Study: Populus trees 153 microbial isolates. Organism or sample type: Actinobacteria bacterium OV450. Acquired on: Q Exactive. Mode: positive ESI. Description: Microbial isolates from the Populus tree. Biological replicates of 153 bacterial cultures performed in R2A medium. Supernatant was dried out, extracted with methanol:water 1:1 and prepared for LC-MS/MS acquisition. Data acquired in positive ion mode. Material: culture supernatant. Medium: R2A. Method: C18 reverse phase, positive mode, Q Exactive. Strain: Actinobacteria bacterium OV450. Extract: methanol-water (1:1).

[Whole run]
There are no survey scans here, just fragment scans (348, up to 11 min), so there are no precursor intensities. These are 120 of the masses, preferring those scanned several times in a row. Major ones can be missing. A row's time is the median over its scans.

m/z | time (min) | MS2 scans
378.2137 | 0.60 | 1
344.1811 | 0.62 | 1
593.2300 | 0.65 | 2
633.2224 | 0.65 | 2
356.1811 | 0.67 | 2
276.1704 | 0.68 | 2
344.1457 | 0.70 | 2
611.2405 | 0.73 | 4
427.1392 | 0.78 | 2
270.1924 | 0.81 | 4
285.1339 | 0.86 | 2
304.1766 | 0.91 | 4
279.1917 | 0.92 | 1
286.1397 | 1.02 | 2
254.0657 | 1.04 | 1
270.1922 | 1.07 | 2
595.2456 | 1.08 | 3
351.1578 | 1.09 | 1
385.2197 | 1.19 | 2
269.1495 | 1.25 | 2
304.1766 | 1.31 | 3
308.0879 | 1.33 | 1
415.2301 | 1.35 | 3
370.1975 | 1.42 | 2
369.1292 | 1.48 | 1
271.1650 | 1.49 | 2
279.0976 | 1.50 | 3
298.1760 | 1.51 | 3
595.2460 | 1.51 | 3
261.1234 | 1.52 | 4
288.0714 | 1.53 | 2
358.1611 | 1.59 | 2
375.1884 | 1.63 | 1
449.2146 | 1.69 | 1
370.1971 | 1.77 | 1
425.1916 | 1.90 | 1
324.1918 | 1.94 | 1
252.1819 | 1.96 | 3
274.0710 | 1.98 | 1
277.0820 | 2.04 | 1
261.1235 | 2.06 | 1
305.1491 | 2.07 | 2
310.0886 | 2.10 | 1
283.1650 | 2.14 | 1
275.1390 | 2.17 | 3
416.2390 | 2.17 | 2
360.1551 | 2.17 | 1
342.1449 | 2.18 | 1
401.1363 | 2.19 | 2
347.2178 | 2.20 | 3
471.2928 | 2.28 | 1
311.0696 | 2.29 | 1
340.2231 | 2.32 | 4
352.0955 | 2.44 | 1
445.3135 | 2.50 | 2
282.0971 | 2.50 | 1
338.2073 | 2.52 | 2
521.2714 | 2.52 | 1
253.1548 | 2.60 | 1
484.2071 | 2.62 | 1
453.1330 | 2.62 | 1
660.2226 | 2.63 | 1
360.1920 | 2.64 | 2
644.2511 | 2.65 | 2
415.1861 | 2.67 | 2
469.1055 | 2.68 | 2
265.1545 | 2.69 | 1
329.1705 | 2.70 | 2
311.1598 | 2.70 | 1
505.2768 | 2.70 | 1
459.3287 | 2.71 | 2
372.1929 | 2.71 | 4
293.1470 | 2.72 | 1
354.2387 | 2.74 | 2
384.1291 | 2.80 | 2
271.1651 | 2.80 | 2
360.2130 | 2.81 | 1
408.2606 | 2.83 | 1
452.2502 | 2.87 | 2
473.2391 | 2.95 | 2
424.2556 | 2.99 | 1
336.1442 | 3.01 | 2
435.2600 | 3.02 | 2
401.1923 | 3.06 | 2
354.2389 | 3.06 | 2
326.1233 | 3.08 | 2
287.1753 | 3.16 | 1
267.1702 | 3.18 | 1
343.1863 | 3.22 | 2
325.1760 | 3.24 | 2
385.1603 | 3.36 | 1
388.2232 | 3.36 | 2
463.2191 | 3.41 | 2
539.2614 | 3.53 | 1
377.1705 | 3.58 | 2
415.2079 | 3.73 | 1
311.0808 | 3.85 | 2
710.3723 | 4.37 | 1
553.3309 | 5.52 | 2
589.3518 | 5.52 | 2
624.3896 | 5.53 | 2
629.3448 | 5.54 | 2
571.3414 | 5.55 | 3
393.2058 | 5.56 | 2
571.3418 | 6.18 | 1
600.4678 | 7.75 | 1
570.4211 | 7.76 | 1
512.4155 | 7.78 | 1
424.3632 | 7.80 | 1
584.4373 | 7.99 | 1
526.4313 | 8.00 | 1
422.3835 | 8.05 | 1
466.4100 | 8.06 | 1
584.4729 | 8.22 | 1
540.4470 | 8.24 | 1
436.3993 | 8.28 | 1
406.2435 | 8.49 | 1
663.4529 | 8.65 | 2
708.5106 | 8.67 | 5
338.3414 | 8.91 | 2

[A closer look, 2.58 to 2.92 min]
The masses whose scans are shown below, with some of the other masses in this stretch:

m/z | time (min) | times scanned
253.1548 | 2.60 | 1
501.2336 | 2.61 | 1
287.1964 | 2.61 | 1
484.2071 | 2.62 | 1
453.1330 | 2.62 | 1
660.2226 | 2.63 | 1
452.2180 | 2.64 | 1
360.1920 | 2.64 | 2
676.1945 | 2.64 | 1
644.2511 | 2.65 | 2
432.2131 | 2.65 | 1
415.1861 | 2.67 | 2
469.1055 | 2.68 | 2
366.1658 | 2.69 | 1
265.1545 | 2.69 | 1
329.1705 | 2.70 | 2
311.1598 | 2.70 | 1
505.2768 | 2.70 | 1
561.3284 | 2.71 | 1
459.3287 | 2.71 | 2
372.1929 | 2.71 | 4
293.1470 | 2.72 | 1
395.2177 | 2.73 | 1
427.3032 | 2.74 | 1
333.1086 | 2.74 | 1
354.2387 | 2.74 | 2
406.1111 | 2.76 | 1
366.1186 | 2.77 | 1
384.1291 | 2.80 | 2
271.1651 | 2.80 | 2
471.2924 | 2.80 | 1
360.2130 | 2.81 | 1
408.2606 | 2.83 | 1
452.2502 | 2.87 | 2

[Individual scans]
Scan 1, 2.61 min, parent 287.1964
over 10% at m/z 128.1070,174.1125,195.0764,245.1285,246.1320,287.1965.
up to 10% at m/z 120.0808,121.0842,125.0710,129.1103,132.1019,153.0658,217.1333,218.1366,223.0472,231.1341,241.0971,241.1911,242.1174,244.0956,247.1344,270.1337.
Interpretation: Likely formula C14H26N2O4 ([M+H]+, ion C14H27N2O4+). Confidence 0.97.
Assigned peaks:
120.0808 C8H10N+
128.1070 C7H14NO+ loss of C7H13NO3
174.1125 C8H16NO3+ loss of C6H11NO
241.1911 C13H25N2O2+ loss of CH2O2
287.1965 C14H27N2O4+ (precursor)

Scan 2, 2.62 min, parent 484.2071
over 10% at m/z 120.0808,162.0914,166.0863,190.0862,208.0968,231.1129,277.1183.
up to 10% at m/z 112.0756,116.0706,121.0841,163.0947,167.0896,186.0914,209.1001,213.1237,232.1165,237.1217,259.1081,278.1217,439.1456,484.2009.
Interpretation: Likely formula C25H29N3O7 ([M+H]+, ion C25H30N3O7+). Confidence 0.79.
Assigned peaks:
120.0808 C8H10N+
162.0914 C10H12NO+
166.0863 C9H12NO2+
190.0862 C11H12NO2+
208.0968 C11H14NO3+
231.1129 C13H15N2O2+
259.1081 C14H15N2O3+
277.1183 C14H17N2O4+

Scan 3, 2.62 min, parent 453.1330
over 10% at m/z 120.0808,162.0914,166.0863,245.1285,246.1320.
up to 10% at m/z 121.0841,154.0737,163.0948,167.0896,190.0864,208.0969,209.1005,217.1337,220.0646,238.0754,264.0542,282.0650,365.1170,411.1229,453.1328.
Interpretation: Tentative formulas, best first: C20H25N2O8S+ 0.63. If right, neutral C20H24N2O8S, [M+H]+. Under C20H25N2O8S+: assigned product ions: 245.1285 C14H17N2O2+, 220.0646 C8H14NO4S+, 217.1337 C13H17N2O+, 208.0969 C11H14NO3+, 166.0863 C9H12NO2+, 162.0914 C10H12NO+, 120.0808 C8H10N+. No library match.

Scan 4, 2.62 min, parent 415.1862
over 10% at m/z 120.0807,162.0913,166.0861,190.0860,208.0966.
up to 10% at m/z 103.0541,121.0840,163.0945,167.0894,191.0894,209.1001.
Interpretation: Composition C22H27N2O6+; not identified further. Confidence 0.98. Likely class: Carboxylic acids and derivatives.
Assigned peaks:
120.0807 C8H10N+
162.0913 C10H12NO+
166.0861 C9H12NO2+
190.0860 C11H12NO2+
208.0966 C11H14NO3+

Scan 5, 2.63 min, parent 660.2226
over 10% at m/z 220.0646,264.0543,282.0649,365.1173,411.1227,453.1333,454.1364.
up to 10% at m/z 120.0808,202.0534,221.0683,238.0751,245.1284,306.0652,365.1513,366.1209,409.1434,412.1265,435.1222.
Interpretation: Tentative formulas, best first: C31H38N3O11S+ 0.13. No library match.

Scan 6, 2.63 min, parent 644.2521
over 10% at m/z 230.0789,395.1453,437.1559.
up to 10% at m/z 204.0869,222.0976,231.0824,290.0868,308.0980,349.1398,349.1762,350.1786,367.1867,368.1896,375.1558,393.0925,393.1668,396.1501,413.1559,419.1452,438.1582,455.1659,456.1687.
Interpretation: No confident formula. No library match.

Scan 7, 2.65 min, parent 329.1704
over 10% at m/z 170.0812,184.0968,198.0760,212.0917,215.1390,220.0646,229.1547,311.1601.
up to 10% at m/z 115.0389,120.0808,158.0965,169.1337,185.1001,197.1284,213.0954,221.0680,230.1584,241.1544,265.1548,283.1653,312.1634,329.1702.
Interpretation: Likely formula C15H24N2O6 ([M+H]+, ion C15H25N2O6+). Confidence 0.95. Likely class: Carboxylic acids and derivatives.
Structure candidates for C15H24N2O6 [M+H]+, most likely first:
CC(C)C(NC(=O)C1CCCN1C(=O)CCCC(=O)O)C(=O)O (in silico), p=21%
not listed, p=79%
Assigned peaks:
115.0389 C5H7O3+
120.0808 C8H10N+
158.0965 C11H12N+
169.1337 C9H17N2O+ loss of C6H8O5
170.0812 C8H12NO3+ loss of C7H13NO3
184.0968 C9H14NO3+ loss of C6H11NO3
197.1284 C10H17N2O2+ loss of C5H8O4
198.0760 C9H12NO4+ loss of C6H13NO2
212.0917 C10H14NO4+ loss of C5H11NO2
215.1390 C10H19N2O3+ loss of C5H6O3
229.1547 C11H21N2O3+ loss of C4H4O3
241.1544 C12H21N2O3+ loss of C3H4O3
265.1548 C14H21N2O3+ loss of CH2O2 + H2O
283.1653 C14H23N2O4+ loss of CH2O2
311.1601 C15H23N2O5+ loss of H2O
329.1702 C15H25N2O6+ (precursor)

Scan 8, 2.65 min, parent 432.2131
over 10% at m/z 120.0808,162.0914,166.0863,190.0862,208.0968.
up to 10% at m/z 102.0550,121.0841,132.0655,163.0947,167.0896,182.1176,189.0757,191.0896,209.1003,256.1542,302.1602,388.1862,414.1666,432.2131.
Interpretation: Best ion formula, uncertain: C22H30N3O6+. May be an in-source fragment. Confidence 0.54.
Assigned peaks:
120.0808 C8H10N+
132.0655 C5H10NO3+
162.0914 C10H12NO+
166.0863 C9H12NO2+
189.0757 C8H13O5+
190.0862 C11H12NO2+
208.0968 C11H14NO3+
256.1542 C13H22NO4+ loss of C9H8N2O2
432.2131 C22H30N3O6+ (precursor)

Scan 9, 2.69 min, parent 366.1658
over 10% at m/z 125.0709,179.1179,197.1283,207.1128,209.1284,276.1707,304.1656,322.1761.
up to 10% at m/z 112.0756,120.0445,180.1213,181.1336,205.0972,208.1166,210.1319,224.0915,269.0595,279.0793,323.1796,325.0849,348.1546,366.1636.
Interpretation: Likely formula C17H23N3O6 ([M+H]+, ion C17H24N3O6+). Confidence 0.72.
Assigned peaks:
120.0445 C7H6NO+
125.0709 C6H9N2O+
179.1179 C10H15N2O+ loss of C7H9NO5
181.1336 C10H17N2O+ loss of C7H7NO5
197.1283 C10H17N2O2+ loss of C7H7NO4
205.0972 C11H13N2O2+ loss of C6H11NO4
207.1128 C11H15N2O2+ loss of C6H9NO4
209.1284 C11H17N2O2+ loss of C6H7NO4
224.0915 C11H14NO4+ loss of C6H10N2O2
276.1707 C15H22N3O2+ loss of C2H2O4
304.1656 C16H22N3O3+ loss of CH2O3
322.1761 C16H24N3O4+ loss of CO2
366.1636 C17H24N3O6+ (precursor)

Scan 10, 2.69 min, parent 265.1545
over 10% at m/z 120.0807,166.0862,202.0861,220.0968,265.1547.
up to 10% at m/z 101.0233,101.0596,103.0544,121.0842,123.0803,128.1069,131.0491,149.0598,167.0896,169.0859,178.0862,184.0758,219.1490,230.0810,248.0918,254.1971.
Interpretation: Composition C14H21N2O3+; not identified further. Confidence 1.00.
Assigned peaks:
101.0233 C4H5O3+ loss of C10H16N2
120.0807 C8H10N+ loss of C6H11NO3
166.0862 C9H12NO2+ loss of C5H9NO
202.0861 C12H12NO2+
219.1490 C13H19N2O+ loss of CH2O2
220.0968 C12H14NO3+ loss of C2H7N
265.1547 C14H21N2O3+ (precursor)

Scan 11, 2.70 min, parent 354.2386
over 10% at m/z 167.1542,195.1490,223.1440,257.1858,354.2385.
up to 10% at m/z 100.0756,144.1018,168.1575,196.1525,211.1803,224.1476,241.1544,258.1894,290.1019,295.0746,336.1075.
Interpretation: Composition C18H32N3O4+; not identified further. Confidence 0.99.
Assigned peaks:
167.1542 C10H19N2+ loss of C8H13NO4
195.1490 C11H19N2O+ loss of C7H13NO3
223.1440 C12H19N2O2+ loss of C6H13NO2
257.1858 C13H25N2O3+ loss of C5H7NO
354.2385 C18H32N3O4+ (precursor)

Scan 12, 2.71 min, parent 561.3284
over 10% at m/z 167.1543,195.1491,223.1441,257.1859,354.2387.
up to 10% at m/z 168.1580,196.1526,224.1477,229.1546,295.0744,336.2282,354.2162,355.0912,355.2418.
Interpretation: By mass alone: 167.1543 C10H19N2+. Tentative formulas, best first: C29H45N4O7+ 0.23. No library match.

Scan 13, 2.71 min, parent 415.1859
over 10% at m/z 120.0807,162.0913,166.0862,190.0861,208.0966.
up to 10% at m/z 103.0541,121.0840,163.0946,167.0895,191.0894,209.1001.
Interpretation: Composition C22H27N2O6+; not identified further. Confidence 0.98.
Assigned peaks:
120.0807 C8H10N+
162.0913 C10H12NO+
166.0862 C9H12NO2+
190.0861 C11H12NO2+
208.0966 C11H14NO3+

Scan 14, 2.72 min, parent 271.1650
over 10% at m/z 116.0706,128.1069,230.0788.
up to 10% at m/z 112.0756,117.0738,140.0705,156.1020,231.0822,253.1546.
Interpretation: Likely formula C13H22N2O4 ([M+H]+, ion C13H23N2O4+). Confidence 0.98.
Structure candidates for C13H22N2O4 [M+H]+, most likely first:
CC(=O)NC(CC(C)C)C(=O)N1CCCC1C(=O)O, p=6%
CCC(C)C(NC(C)=O)C(=O)N1CCCC1C(=O)O (in silico), p=6%
CC(=O)NC(C(=O)N1CCCC1C(=O)O)C(C)(C)C, p=3%
not listed, p=85%
Assigned peaks:
112.0756 C6H10NO+ loss of C7H13NO3
116.0706 C5H10NO2+ loss of C8H13NO2
128.1069 C7H14NO+ loss of C6H9NO3
140.0705 C7H10NO2+ loss of C6H13NO2

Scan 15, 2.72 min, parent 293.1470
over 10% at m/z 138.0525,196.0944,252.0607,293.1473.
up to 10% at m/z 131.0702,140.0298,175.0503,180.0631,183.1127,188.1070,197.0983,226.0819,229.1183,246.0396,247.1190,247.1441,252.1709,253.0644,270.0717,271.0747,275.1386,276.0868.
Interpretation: Comes out with scan 14, and the two masses fit one molecule, C13H22N2O4, as [M+H]+ there and [M+Na]+ here. So this ion is probably C13H22N2NaO4+.
Assigned peaks:
138.0525 C5H9NNaO2+ loss of C8H13NO2
180.0631 C7H11NNaO3+ loss of C6H11NO
188.1070 C12H14NO+
196.0944 C8H15NNaO3+ loss of C5H7NO
229.1183 C10H17N2O4+ loss of C3H5Na
293.1473 C13H22N2NaO4+ (precursor)

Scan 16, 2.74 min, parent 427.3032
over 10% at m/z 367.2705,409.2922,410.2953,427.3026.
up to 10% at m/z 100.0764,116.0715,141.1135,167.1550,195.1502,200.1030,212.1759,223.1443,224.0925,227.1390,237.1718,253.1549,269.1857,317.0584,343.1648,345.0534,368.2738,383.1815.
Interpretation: Composition C20H39N6O4+; not identified further. Confidence 0.99.
Assigned peaks:
141.1135 C6H13N4+
200.1030 C8H14N3O3+
212.1759 C11H22N3O+
227.1390 C11H19N2O3+
269.1857 C14H25N2O3+ loss of C6H14N4O
367.2705 C19H35N4O3+ loss of CH4N2O
409.2922 C20H37N6O3+ loss of H2O
427.3026 C20H39N6O4+ (precursor)

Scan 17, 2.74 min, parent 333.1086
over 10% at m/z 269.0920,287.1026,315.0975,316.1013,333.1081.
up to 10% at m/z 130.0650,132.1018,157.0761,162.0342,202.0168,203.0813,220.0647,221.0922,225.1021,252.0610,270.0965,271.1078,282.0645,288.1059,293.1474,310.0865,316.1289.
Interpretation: Likely formula C16H16N2O6 ([M+H]+, ion C16H17N2O6+). Confidence 0.86.
Structure candidates for C16H16N2O6 [M+H]+, most likely first:
O=C(O)CCC(=O)C(=O)NC(Cc1c[nH]c2ccccc12)C(=O)O (in silico), p=7%
O=C(O)CCC1(C(=O)O)NC(C(=O)O)Cc2c1[nH]c1ccccc21, p=4%
not listed, p=89%
Assigned peaks:
203.0813 C11H11N2O2+ loss of C5H6O4
221.0922 C11H13N2O3+ loss of C5H4O3
225.1021 C14H13N2O+ loss of C2H4O5
269.0920 C15H13N2O3+ loss of CH2O2 + H2O
271.1078 C15H15N2O3+ loss of CH2O3
287.1026 C15H15N2O4+ loss of CH2O2
315.0975 C16H15N2O5+ loss of H2O
333.1081 C16H17N2O6+ (precursor)

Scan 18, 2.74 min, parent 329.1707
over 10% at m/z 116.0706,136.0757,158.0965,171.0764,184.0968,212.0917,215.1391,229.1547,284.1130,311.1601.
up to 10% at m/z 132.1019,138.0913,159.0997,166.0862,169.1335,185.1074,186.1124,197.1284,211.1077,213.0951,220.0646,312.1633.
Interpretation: Likely formula C15H24N2O6 ([M+H]+, ion C15H25N2O6+). Confidence 0.96.
Structure candidates for C15H24N2O6 [M+H]+, most likely first:
CC(C)C(NC(=O)C1CCCN1C(=O)CCCC(=O)O)C(=O)O (in silico), p=21%
not listed, p=79%
Assigned peaks:
116.0706 C5H10NO2+
132.1019 C6H14NO2+ loss of C9H11NO4
136.0757 C8H10NO+ loss of C7H15NO5
138.0913 C8H12NO+ loss of C7H13NO5
158.0965 C11H12N+
166.0862 C9H12NO2+ loss of C6H13NO4
169.1335 C9H17N2O+ loss of C6H8O5
171.0764 C7H11N2O3+ loss of C8H14O3
184.0968 C9H14NO3+ loss of C6H11NO3
185.1074 C12H13N2+
186.1124 C9H16NO3+ loss of C6H9NO3
197.1284 C10H17N2O2+ loss of C5H8O4
211.1077 C10H15N2O3+ loss of C5H10O3
212.0917 C10H14NO4+ loss of C5H11NO2
215.1391 C10H19N2O3+ loss of C5H6O3
229.1547 C11H21N2O3+ loss of C4H4O3
284.1130 C13H18NO6+ loss of C2H7N
311.1601 C15H23N2O5+ loss of H2O

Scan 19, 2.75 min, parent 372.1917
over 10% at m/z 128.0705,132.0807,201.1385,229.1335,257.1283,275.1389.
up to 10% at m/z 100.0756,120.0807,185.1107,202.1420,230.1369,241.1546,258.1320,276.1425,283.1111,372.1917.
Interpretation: Likely formula C20H25N3O4 ([M+H]+, ion C20H26N3O4+). Confidence 0.98.
Assigned peaks:
128.0705 C6H10NO2+
132.0807 C9H10N+
201.1385 C13H17N2+ loss of C7H9NO4
229.1335 C14H17N2O+ loss of C6H9NO3
257.1283 C15H17N2O2+ loss of C5H9NO2
275.1389 C15H19N2O3+ loss of C5H7NO
372.1917 C20H26N3O4+ (precursor)

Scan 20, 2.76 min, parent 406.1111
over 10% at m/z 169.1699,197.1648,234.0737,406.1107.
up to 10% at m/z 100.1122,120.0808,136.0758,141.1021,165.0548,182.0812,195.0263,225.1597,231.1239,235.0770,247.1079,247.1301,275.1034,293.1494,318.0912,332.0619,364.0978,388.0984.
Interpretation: By mass alone: 169.1699 C10H21N2+, 141.1021 C7H13N2O+. Tentative formulas, best first: C15H24N3O6S2+ 0.09. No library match.

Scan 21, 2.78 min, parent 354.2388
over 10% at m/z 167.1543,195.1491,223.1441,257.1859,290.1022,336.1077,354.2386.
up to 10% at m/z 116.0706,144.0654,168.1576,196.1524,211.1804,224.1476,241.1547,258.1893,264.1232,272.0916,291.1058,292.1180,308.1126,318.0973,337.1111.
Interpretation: Likely formula C18H31N3O4 ([M+H]+, ion C18H32N3O4+). Confidence 0.90.
Assigned peaks:
167.1543 C10H19N2+ loss of C8H13NO4
195.1491 C11H19N2O+ loss of C7H13NO3
223.1441 C12H19N2O2+ loss of C6H13NO2
257.1859 C13H25N2O3+ loss of C5H7NO
354.2386 C18H32N3O4+ (precursor)

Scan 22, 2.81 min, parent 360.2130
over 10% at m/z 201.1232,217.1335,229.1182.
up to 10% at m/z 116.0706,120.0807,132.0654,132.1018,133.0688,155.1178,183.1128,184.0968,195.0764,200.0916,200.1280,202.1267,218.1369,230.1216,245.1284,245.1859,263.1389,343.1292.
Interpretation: Likely formula C16H29N3O6 ([M+H]+, ion C16H30N3O6+). Confidence 0.99.
Assigned peaks:
132.0654 C5H10NO3+
132.1018 C6H14NO2+
183.1128 C9H15N2O2+ loss of C7H15NO4
201.1232 C9H17N2O3+ loss of C7H13NO3
217.1335 C13H17N2O+
229.1182 C10H17N2O4+ loss of C6H13NO2
245.1284 C14H17N2O2+

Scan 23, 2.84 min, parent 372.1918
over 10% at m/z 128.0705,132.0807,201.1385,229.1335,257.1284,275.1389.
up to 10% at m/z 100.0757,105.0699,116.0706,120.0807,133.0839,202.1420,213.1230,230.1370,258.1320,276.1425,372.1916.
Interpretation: Likely formula C20H25N3O4 ([M+H]+, ion C20H26N3O4+). Confidence 0.98.
Assigned peaks:
128.0705 C6H10NO2+
132.0807 C9H10N+
201.1385 C13H17N2+ loss of C7H9NO4
229.1335 C14H17N2O+ loss of C6H9NO3
257.1284 C15H17N2O2+ loss of C5H9NO2
275.1389 C15H19N2O3+ loss of C5H7NO
372.1916 C20H26N3O4+ (precursor)

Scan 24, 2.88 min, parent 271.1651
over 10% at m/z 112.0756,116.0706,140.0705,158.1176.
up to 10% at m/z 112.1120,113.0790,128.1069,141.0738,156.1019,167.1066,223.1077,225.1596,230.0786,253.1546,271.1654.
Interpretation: Likely formula C13H22N2O4 ([M+H]+, ion C13H23N2O4+). Confidence 0.98.
Assigned peaks:
112.0756 C6H10NO+ loss of C7H13NO3
116.0706 C5H10NO2+ loss of C8H13NO2
128.1069 C7H14NO+ loss of C6H9NO3
140.0705 C7H10NO2+ loss of C6H13NO2
158.1176 C8H16NO2+ loss of C5H7NO2
223.1077 C11H15N2O3+
225.1596 C12H21N2O2+ loss of CH2O2
253.1546 C13H21N2O3+ loss of H2O
271.1654 C13H23N2O4+ (precursor)

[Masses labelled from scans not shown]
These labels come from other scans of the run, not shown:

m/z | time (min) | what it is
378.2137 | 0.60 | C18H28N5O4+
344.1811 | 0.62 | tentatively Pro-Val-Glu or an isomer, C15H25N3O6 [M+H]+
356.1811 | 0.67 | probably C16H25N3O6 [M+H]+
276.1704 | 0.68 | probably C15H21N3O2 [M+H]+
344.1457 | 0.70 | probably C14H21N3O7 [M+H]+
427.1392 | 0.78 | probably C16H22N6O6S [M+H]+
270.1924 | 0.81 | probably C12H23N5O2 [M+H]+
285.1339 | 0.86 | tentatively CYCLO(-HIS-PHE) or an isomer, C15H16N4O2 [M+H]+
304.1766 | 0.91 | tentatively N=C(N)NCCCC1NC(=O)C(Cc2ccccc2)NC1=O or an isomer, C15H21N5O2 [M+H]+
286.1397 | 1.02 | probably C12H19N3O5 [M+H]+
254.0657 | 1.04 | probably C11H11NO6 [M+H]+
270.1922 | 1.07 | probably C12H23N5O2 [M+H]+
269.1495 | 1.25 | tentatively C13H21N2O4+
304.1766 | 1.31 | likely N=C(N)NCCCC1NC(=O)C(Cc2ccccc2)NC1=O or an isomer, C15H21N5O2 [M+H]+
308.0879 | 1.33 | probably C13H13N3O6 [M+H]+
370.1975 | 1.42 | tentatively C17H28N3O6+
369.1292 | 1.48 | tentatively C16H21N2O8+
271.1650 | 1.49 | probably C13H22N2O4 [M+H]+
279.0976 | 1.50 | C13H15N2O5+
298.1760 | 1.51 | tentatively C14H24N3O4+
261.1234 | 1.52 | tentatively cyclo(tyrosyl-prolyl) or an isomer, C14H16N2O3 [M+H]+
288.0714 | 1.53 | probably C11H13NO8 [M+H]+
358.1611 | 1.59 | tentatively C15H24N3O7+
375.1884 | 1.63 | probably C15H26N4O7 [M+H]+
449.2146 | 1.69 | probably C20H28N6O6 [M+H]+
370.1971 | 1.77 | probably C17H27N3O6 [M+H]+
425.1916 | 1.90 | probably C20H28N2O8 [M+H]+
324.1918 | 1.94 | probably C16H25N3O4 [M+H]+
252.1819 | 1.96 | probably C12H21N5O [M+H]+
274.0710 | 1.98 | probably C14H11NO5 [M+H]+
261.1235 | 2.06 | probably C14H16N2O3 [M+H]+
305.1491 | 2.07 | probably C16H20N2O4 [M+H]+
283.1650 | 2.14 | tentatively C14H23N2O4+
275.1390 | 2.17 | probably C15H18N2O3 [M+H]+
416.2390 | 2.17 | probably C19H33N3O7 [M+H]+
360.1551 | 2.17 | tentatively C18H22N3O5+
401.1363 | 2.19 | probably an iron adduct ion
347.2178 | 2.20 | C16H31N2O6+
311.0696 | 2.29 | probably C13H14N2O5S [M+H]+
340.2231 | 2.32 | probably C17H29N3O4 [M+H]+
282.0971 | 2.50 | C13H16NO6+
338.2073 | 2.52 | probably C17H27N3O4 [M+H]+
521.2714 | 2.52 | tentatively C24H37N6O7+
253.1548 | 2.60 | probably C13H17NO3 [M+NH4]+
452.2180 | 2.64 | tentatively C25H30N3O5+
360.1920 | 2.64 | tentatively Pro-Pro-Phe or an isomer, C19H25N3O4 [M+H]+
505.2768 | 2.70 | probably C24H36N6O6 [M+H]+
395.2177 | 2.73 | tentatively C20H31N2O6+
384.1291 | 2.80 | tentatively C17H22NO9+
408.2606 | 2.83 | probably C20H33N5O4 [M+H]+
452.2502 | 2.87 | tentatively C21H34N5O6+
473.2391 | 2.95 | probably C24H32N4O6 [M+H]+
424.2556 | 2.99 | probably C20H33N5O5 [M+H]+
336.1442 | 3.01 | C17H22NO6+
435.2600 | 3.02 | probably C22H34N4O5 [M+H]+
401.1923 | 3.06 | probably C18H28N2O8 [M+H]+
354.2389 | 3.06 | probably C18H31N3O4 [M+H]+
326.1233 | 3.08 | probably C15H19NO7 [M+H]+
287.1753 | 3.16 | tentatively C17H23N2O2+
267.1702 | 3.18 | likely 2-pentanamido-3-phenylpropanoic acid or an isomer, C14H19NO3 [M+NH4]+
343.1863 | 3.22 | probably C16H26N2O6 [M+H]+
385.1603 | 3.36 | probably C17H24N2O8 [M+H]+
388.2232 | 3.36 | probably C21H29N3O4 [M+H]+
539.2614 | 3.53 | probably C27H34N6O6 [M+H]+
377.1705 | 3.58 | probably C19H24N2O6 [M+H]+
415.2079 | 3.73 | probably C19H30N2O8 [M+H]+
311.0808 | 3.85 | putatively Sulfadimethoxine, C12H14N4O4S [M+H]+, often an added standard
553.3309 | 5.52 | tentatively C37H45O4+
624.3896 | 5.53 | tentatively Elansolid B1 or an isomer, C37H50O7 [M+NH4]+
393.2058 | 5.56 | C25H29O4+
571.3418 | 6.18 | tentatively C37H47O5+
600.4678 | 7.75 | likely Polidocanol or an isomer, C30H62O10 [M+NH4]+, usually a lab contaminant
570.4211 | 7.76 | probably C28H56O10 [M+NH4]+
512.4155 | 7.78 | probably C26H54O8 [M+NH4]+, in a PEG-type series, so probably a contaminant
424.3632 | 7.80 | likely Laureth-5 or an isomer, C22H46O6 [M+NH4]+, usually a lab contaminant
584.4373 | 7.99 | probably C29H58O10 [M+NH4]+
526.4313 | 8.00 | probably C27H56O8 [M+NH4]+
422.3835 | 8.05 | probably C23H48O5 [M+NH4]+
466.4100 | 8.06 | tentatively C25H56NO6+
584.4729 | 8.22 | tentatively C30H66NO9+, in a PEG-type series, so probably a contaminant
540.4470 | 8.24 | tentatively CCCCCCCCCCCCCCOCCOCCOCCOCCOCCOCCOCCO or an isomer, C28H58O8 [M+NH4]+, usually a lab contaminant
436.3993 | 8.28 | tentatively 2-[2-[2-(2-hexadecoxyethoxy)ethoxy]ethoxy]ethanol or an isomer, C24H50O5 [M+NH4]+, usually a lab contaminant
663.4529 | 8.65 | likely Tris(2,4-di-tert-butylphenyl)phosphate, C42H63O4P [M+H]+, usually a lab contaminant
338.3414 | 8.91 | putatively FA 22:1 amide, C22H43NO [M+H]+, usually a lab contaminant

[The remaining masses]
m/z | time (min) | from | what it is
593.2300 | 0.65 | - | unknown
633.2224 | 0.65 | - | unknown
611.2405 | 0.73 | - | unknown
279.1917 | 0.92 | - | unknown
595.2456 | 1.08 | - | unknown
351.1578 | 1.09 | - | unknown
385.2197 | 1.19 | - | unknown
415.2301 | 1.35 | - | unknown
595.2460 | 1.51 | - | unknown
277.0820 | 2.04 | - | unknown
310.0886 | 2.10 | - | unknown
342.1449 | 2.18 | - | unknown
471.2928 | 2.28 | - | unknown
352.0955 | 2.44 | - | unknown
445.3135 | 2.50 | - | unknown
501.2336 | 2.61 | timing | probably [M+NH4]+ of the molecule that gives 484.2071 (C25H29N3O7)
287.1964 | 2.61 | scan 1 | probably C14H26N2O4 [M+H]+
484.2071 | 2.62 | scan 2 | probably C25H29N3O7 [M+H]+
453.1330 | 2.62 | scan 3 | unknown
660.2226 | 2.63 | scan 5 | unknown
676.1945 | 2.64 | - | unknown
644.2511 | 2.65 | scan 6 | unknown
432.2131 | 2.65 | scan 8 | tentatively C22H30N3O6+
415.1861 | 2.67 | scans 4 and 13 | C22H27N2O6+
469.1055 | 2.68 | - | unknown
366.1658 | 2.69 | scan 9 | probably C17H23N3O6 [M+H]+
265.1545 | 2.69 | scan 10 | C14H21N2O3+
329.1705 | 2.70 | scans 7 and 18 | probably C15H24N2O6 [M+H]+
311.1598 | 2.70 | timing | probably [M+H-H2O]+ of the molecule that gives 329.1705 (C15H24N2O6)
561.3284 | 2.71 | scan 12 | unknown
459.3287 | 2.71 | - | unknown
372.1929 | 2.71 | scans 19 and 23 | probably C20H25N3O4 [M+H]+
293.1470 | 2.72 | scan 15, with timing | probably [M+Na]+ of the molecule that gives 271.1651 (C13H22N2O4)
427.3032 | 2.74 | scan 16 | C20H39N6O4+
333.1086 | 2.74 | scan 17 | probably C16H16N2O6 [M+H]+
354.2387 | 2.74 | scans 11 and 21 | probably C18H31N3O4 [M+H]+
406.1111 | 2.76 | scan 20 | unknown
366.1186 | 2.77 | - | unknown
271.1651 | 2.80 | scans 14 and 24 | probably C13H22N2O4 [M+H]+
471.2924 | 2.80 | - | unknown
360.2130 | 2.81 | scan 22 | probably C16H29N3O6 [M+H]+
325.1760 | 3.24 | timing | probably [M+H-H2O]+ of the molecule that gives 343.1863 (C16H26N2O6)
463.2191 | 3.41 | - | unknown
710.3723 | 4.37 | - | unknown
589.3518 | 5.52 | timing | probably [M+H-H2O]+ of the molecule that gives 624.3896 (tentatively Elansolid B1 or an isomer)
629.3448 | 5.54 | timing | probably [M+Na]+ of the molecule that gives 624.3896 (tentatively Elansolid B1 or an isomer)
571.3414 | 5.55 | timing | probably [M+H-2H2O]+ of the molecule that gives 624.3896 (tentatively Elansolid B1 or an isomer)
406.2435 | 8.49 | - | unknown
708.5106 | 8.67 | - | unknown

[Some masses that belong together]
- At 2.62 min, 2 masses probably come from one molecule, C25H29N3O7: 484.2071 [M+H]+ and 501.2336 [M+NH4]+.
- At 2.70 min, 2 masses probably come from one molecule, C15H24N2O6: 329.1705 [M+H]+ and 311.1598 [M+H-H2O]+.
- At 2.80 min, 2 masses probably come from one molecule, C13H22N2O4: 271.1651 [M+H]+ and 293.1470 [M+Na]+.
- At 3.22 min, 2 masses probably come from one molecule, C16H26N2O6: 343.1863 [M+H]+ and 325.1760 [M+H-H2O]+.
- At 5.53 min, 4 masses probably come from one molecule, tentatively Elansolid B1 or an isomer (C37H50O7): 624.3896 [M+NH4]+, 629.3448 [M+Na]+, 589.3518 [M+H-H2O]+ and 571.3414 [M+H-2H2O]+.